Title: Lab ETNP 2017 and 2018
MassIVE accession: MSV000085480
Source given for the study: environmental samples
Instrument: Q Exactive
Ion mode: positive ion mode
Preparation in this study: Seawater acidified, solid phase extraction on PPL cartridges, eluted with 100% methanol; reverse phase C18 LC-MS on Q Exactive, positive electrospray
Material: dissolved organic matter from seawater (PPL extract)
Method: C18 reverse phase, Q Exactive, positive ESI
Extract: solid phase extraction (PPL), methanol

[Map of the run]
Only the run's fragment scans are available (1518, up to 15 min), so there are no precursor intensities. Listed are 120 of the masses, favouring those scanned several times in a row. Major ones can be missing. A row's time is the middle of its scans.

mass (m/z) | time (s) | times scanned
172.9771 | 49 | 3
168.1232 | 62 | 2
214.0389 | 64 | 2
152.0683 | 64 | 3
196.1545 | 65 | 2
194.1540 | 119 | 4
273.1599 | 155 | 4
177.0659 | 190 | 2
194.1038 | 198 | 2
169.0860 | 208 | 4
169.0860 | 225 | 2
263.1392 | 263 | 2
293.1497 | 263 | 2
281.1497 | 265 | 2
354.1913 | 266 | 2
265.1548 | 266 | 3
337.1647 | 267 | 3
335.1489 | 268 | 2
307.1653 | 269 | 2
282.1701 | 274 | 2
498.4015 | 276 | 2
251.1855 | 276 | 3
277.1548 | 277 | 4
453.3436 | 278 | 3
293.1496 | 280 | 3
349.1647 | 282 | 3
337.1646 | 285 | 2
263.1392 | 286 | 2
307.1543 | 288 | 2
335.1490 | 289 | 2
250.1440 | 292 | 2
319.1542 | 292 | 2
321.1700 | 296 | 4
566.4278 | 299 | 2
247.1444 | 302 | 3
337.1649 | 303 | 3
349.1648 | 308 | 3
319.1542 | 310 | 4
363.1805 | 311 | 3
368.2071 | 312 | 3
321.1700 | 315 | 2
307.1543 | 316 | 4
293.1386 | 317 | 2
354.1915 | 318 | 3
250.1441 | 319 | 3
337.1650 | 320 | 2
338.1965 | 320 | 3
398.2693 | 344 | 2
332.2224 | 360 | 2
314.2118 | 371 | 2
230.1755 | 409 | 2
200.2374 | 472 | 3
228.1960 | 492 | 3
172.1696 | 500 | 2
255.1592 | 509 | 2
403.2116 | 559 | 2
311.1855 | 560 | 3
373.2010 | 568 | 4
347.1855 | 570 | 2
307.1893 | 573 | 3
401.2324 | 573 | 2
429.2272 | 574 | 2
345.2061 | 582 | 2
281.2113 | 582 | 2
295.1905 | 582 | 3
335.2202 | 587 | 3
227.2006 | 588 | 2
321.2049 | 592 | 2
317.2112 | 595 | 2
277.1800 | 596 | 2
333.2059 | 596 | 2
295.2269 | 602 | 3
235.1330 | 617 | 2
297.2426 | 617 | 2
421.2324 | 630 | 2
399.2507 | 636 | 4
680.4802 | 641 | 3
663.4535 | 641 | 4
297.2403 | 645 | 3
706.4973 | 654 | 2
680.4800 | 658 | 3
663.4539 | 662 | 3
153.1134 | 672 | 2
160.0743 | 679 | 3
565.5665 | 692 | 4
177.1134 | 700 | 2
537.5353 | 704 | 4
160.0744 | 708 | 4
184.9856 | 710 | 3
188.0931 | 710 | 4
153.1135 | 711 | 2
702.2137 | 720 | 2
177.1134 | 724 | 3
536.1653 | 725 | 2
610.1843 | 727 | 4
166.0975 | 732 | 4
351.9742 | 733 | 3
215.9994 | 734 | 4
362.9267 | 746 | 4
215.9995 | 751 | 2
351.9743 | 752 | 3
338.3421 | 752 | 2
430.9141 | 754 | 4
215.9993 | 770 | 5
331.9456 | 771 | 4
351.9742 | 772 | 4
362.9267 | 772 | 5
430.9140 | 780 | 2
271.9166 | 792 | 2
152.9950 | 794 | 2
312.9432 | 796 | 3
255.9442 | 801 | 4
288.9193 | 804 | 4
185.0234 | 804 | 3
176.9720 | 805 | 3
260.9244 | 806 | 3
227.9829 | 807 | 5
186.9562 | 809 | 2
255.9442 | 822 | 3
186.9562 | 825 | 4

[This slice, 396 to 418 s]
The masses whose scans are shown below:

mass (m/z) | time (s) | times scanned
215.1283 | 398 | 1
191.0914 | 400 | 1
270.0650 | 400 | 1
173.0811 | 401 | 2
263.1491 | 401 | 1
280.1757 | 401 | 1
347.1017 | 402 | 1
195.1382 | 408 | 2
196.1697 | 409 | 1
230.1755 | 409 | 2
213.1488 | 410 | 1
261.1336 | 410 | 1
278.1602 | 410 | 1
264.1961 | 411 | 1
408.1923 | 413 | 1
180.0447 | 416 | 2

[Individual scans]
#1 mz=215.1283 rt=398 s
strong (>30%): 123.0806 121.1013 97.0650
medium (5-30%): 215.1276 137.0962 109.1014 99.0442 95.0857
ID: Ion C11H19O4+, likely [M+H]+ of C11H18O4; structure open. Estimated probability 0.88.
Peak assignments:
- 95.0857 C7H11+ loss of C4H8O4
- 97.0650 C6H9O+ loss of C5H10O3
- 99.0442 C5H7O2+ loss of C6H12O2
- 109.1014 C8H13+ loss of C3H6O4
- 121.1013 C9H13+ loss of C2H6O4
- 123.0806 C8H11O+ loss of C3H8O3
- 137.0962 C9H13O+ loss of C2H6O3
- 215.1276 precursor

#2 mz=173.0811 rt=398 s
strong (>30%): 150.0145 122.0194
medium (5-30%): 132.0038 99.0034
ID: The ion is C8H13O4+. This ion alone may not settle the call. Much of the strong signal is not assigned to this ion.

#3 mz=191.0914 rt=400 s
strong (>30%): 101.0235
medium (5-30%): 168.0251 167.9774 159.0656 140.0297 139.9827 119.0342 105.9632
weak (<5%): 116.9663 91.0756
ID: Ion C8H15O5+, likely [M+H]+ of C8H14O5; structure open. Estimated probability 0.92.
Peak assignments:
- 91.0756 C4H11O2+ loss of C4H4O3
- 101.0235 C4H5O3+ loss of C4H10O2
- 119.0342 C4H7O4+ loss of C4H8O
- 159.0656 C7H11O4+ loss of CH4O
Ranked candidates for C8H14O5 [M+H]+:
- 4-(3-methoxypropoxy)-4-oxobutanoic acid, COCCCOC(=O)CCC(=O)O, p=0.49
- 4-(2-methoxypropoxy)-4-oxobutanoic acid, COC(C)COC(=O)CCC(=O)O, p=0.07
- 4-(4-hydroxybutoxy)-4-oxobutanoic acid, O=C(O)CCC(=O)OCCCCO, p=0.06
- other, p=0.38

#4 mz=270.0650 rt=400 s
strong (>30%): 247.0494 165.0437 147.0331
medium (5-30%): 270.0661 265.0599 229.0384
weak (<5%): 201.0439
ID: Probably not a sample metabolite as such: calcium adduct ion, CaC10H16NO5+. Estimated probability 0.81.

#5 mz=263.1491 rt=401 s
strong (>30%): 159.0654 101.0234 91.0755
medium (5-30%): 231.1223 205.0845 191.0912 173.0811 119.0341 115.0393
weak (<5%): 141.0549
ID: The ion is C12H23O6+. Estimated probability 1.00.
Peak assignments:
- 91.0755 C4H11O2+ loss of C8H12O4
- 101.0234 C4H5O3+ loss of C8H18O3
- 115.0393 C5H7O3+ loss of C7H16O3
- 119.0341 C4H7O4+ loss of C8H16O2
- 141.0549 C7H9O3+
- 159.0654 C7H11O4+ loss of C5H12O2
- 173.0811 C8H13O4+ loss of C4H10O2
- 191.0912 C8H15O5+ loss of C4H8O
- 231.1223 C11H19O5+ loss of CH4O

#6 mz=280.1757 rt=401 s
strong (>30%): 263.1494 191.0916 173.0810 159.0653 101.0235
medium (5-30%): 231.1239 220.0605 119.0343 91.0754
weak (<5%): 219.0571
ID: Ion C12H26NO6+, likely [M+NH4]+ of C12H22O6; structure open. Estimated probability 0.99.
Peak assignments:
- 91.0754 C4H11O2+ loss of C8H15NO4
- 101.0235 C4H5O3+
- 119.0343 C4H7O4+ loss of C8H19NO2
- 191.0916 C8H15O5+ loss of C4H11NO
- 231.1239 C11H19O5+
- 263.1494 C12H23O6+ loss of NH3
Ranked candidates for C12H22O6 [M+NH4]+:
- bis(2-methoxypropyl) butanedioate, COC(C)COC(=O)CCC(=O)OCC(C)OC, p=0.15
- bis(3-methoxypropyl) butanedioate, COCCCOC(=O)CCC(=O)OCCCOC (in silico), p=0.13
- bis(2-methoxypropyl) 2-methylpropanedioate, COC(C)COC(=O)C(C)C(=O)OCC(C)OC, p=0.03
- bis(1-methoxypropan-2-yl) butanedioate, COCC(C)OC(=O)CCC(=O)OC(C)COC (in silico), p=0.03
- other, p=0.66

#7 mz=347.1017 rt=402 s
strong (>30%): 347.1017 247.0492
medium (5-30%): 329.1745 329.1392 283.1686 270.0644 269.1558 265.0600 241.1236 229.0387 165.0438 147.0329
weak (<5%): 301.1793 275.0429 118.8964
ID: Probably not a sample metabolite as such: calcium adduct ion, CaC13H23O8+. Estimated probability 0.56.

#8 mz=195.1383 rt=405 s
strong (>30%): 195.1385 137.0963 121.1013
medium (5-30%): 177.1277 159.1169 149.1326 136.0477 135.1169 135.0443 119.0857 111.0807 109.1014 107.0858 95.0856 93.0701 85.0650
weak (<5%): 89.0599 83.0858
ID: The ion is C12H19O2+. Estimated probability 1.00.
Peak assignments:
- 83.0858 C6H11+ loss of C6H8O2
- 85.0650 C5H9O+ loss of C7H10O
- 93.0701 C7H9+ loss of C5H10O2
- 95.0856 C7H11+ loss of C5H8O2
- 107.0858 C8H11+ loss of C4H8O2
- 109.1014 C8H13+ loss of C4H6O2
- 111.0807 C7H11O+ loss of C5H8O
- 119.0857 C9H11+ loss of C3H8O2
- 121.1013 C9H13+ loss of C3H6O2
- 135.1169 C10H15+ loss of C2H4O2
- 137.0963 C9H13O+ loss of C3H6O
- 149.1326 C11H17+ loss of CH2O2
- 159.1169 C12H15+ loss of 2 H2O
- 177.1277 C12H17O+ loss of H2O
- 195.1385 precursor

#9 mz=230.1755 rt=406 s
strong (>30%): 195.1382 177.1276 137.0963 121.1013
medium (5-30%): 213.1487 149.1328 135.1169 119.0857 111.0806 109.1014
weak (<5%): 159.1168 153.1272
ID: Ion C12H24NO3+, likely [M+NH4]+ of C12H20O3; structure open. Estimated probability 0.97.
Peak assignments:
- 109.1014 C8H13+ loss of C4H11NO3
- 111.0806 C7H11O+ loss of C5H13NO2
- 119.0857 C9H11+
- 121.1013 C9H13+
- 135.1169 C10H15+
- 137.0963 C9H13O+
- 149.1328 C11H17+
- 153.1272 C10H17O+ loss of C2H7NO2
- 159.1168 C12H15+
- 177.1276 C12H17O+ loss of 2 H2O + NH3
- 195.1382 C12H19O2+ loss of H2O + NH3
- 213.1487 C12H21O3+ loss of NH3

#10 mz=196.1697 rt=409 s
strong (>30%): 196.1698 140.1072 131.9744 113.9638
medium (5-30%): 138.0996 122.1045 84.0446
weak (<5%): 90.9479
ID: Ion C12H22NO+, likely [M+H]+ of C12H21NO; structure open. Estimated probability 0.75.
Peak assignments:
- 84.0446 C4H6NO+ loss of C8H16
- 140.1072 C8H14NO+ loss of C4H8
- 196.1698 precursor

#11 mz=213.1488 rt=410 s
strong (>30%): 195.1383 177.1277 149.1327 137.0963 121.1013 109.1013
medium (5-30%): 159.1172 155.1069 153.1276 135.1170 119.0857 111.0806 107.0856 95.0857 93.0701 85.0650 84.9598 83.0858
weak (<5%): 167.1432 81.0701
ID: Comes out with scan 9, and the two masses fit one molecule, C12H20O3, as [M+NH4]+ there and [M+H]+ here. That would make the ion C12H21O3+.
Peak assignments:
- 81.0701 C6H9+ loss of C6H12O3
- 83.0858 C6H11+ loss of C6H10O3
- 85.0650 C5H9O+ loss of C7H12O2
- 93.0701 C7H9+ loss of C5H12O3
- 95.0857 C7H11+ loss of C5H10O3
- 107.0856 C8H11+ loss of C4H10O3
- 109.1013 C8H13+ loss of C4H8O3
- 111.0806 C7H11O+ loss of C5H10O2
- 119.0857 C9H11+
- 121.1013 C9H13+ loss of C3H8O3
- 135.1170 C10H15+ loss of C2H6O3
- 137.0963 C9H13O+ loss of C3H8O2
- 149.1327 C11H17+ loss of CH2O2 + H2O
- 153.1276 C10H17O+ loss of C2H4O2
- 155.1069 C9H15O2+ loss of C3H6O
- 159.1172 C12H15+ loss of 3 H2O
- 167.1432 C11H19O+ loss of CH2O2
- 177.1277 C12H17O+ loss of 2 H2O
- 195.1383 C12H19O2+ loss of H2O

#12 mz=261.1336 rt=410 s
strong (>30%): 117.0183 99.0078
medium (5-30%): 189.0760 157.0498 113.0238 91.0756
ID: The ion is C12H21O6+. Estimated probability 0.93.
Peak assignments:
- 91.0756 C4H11O2+ loss of C8H10O4
- 99.0078 C4H3O3+ loss of C8H18O3
- 113.0238 C5H5O3+ loss of C7H16O3
- 117.0183 C4H5O4+ loss of C8H16O2
- 157.0498 C7H9O4+ loss of C5H12O2
- 189.0760 C8H13O5+ loss of C4H8O

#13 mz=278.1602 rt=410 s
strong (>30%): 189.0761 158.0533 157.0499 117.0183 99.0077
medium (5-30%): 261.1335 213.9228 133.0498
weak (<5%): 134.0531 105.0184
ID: Ion C12H24NO6+, likely [M+NH4]+ of C12H20O6; structure open. Estimated probability 0.86.
Peak assignments:
- 99.0077 C4H3O3+
- 105.0184 C3H5O4+ loss of C9H19NO2
- 117.0183 C4H5O4+ loss of C8H19NO2
- 133.0498 C5H9O4+ loss of C7H15NO2
- 189.0761 C8H13O5+ loss of C4H11NO
- 261.1335 C12H21O6+ loss of NH3

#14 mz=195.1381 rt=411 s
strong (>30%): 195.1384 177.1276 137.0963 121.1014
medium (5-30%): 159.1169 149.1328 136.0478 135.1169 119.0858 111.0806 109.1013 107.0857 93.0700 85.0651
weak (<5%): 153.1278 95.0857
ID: Comes out with scan 9, and together they fit one molecule, C12H20O3, as [M+NH4]+ there and [M+H-H2O]+ here. So this ion is probably C12H19O2+.
Peak assignments:
- 85.0651 C5H9O+ loss of C7H10O
- 93.0700 C7H9+ loss of C5H10O2
- 95.0857 C7H11+ loss of C5H8O2
- 107.0857 C8H11+ loss of C4H8O2
- 109.1013 C8H13+ loss of C4H6O2
- 111.0806 C7H11O+ loss of C5H8O
- 119.0858 C9H11+ loss of C3H8O2
- 121.1014 C9H13+ loss of C3H6O2
- 135.1169 C10H15+ loss of C2H4O2
- 137.0963 C9H13O+ loss of C3H6O
- 149.1328 C11H17+ loss of CH2O2
- 153.1278 C10H17O+ loss of C2H2O
- 159.1169 C12H15+ loss of 2 H2O
- 177.1276 C12H17O+ loss of H2O
- 195.1384 precursor

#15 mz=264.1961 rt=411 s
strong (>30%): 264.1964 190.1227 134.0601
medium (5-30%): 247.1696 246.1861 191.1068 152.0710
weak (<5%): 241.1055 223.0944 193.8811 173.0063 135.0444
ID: Ion C16H26NO2+, likely [M+H]+ of C16H25NO2; structure open. Estimated probability 0.95.
Peak assignments:
- 134.0601 C8H8NO+ loss of C8H18O
- 135.0444 C8H7O2+ loss of C8H19N
- 152.0710 C8H10NO2+ loss of C8H16
- 190.1227 C12H16NO+ loss of C4H10O
- 191.1068 C12H15O2+ loss of C4H11N
- 246.1861 C16H24NO+ loss of H2O
- 247.1696 C16H23O2+ loss of NH3
- 264.1964 precursor
Ranked candidates for C16H25NO2 [M+H]+:
- 2-amino-1-(3,5-ditert-butyl-4-hydroxyphenyl)ethanone, CC(C)(C)c1cc(C(=O)CN)cc(C(C)(C)C)c1O, p=0.36
- other, p=0.64

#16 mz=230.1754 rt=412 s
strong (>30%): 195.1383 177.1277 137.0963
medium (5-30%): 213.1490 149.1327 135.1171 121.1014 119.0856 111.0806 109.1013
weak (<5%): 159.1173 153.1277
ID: Ion C12H24NO3+, likely [M+NH4]+ of C12H20O3; structure open. Estimated probability 0.97.
Peak assignments:
- 109.1013 C8H13+ loss of C4H11NO3
- 111.0806 C7H11O+ loss of C5H13NO2
- 119.0856 C9H11+
- 121.1014 C9H13+
- 135.1171 C10H15+
- 137.0963 C9H13O+
- 149.1327 C11H17+
- 153.1277 C10H17O+ loss of C2H7NO2
- 159.1173 C12H15+
- 177.1277 C12H17O+ loss of 2 H2O + NH3
- 195.1383 C12H19O2+ loss of H2O + NH3
- 213.1490 C12H21O3+ loss of NH3

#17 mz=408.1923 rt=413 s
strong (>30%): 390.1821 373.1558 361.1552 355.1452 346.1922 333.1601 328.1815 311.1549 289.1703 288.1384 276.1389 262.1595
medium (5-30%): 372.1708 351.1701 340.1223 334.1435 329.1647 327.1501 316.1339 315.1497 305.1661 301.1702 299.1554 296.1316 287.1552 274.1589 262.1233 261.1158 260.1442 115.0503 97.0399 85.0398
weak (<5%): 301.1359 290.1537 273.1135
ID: Ion C23H26N3O4+, likely [M+H]+ of C23H25N3O4; structure open. Estimated probability 0.79.
Peak assignments:
- 85.0398 C3H5N2O+
- 97.0399 C4H5N2O+
- 115.0503 C4H7N2O2+
- 260.1442 C19H18N+ loss of C4H8N2O4
- 262.1233 C18H16NO+ loss of C5H10N2O3
- 262.1595 C19H20N+ loss of C4H6N2O4
- 273.1135 C16H17O4+ loss of C7H9N3
- 274.1589 C20H20N+ loss of C3H6N2O4
- 276.1389 C19H18NO+ loss of C4H8N2O3
- 287.1552 C20H19N2+ loss of C3H7NO4
- 288.1384 C20H18NO+ loss of C3H8N2O3
- 289.1703 C20H21N2+ loss of C3H5NO4
- 290.1537 C20H20NO+ loss of C3H6N2O3
- 299.1554 C21H19N2+ loss of C2H7NO4
- 301.1702 C21H21N2+ loss of C2H5NO4
- 305.1661 C20H21N2O+ loss of C3H5NO3
- 311.1549 C22H19N2+
- 315.1497 C21H19N2O+ loss of C2H7NO3
- 316.1339 C21H18NO2+ loss of C2H8N2O2
- 327.1501 C22H19N2O+
- 328.1815 C22H22N3+ loss of CH4O4
- 329.1647 C22H21N2O+ loss of CH5NO3
- 333.1601 C21H21N2O2+ loss of C2H5NO2
- 334.1435 C21H20NO3+ loss of C2H6N2O
- 346.1922 C22H24N3O+ loss of CH2O3
- 351.1701 C21H23N2O3+ loss of C2H3NO
- 355.1452 C23H19N2O2+ loss of 2 H2O + NH3
- 361.1552 C22H21N2O3+ loss of CH5NO
- 372.1708 C23H22N3O2+ loss of 2 H2O
- 373.1558 C23H21N2O3+ loss of H2O + NH3
- 390.1821 C23H24N3O3+ loss of H2O

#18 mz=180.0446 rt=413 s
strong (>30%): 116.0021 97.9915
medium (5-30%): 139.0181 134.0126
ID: Probably not a sample metabolite as such: calcium adduct ion, CaC6H10N3O+. Estimated probability 0.90.

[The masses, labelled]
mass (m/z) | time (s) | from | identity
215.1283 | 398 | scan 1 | probably C11H18O4 [M+H]+
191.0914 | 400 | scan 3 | probably C8H14O5 [M+H]+
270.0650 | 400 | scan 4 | probably a calcium adduct ion
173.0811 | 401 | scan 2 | probably C8H13O4+ (the spectrum may be mixed)
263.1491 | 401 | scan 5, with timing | probably [M+H]+ of the molecule that gives 280.1757 (C12H22O6)
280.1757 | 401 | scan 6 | probably C12H22O6 [M+NH4]+
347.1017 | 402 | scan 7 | probably a calcium adduct ion
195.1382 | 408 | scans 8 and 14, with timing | probably [M+H-H2O]+ of the molecule that gives 213.1488 (C12H20O3)
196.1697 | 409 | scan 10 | probably C12H21NO [M+H]+
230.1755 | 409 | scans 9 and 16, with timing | probably [M+NH4]+ of the molecule that gives 213.1488 (C12H20O3)
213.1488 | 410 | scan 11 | probably C12H20O3 [M+H]+
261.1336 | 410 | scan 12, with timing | probably [M+H]+ of the molecule that gives 278.1602 (C12H20O6)
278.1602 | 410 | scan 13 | probably C12H20O6 [M+NH4]+
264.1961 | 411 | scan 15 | probably C16H25NO2 [M+H]+
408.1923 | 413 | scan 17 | probably C23H25N3O4 [M+H]+
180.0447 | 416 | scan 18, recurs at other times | probably a calcium adduct ion (perhaps background, or a peak's tail)

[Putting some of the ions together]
- At 401 s, 2 masses probably come from one molecule, C12H22O6: 280.1757 [M+NH4]+ and 263.1491 [M+H]+.
- At 410 s, 3 masses probably come from one molecule, C12H20O3: 213.1488 [M+H]+, 230.1755 [M+NH4]+ and 195.1382 [M+H-H2O]+.
- At 410 s, 2 masses probably come from one molecule, C12H20O6: 278.1602 [M+NH4]+ and 261.1336 [M+H]+.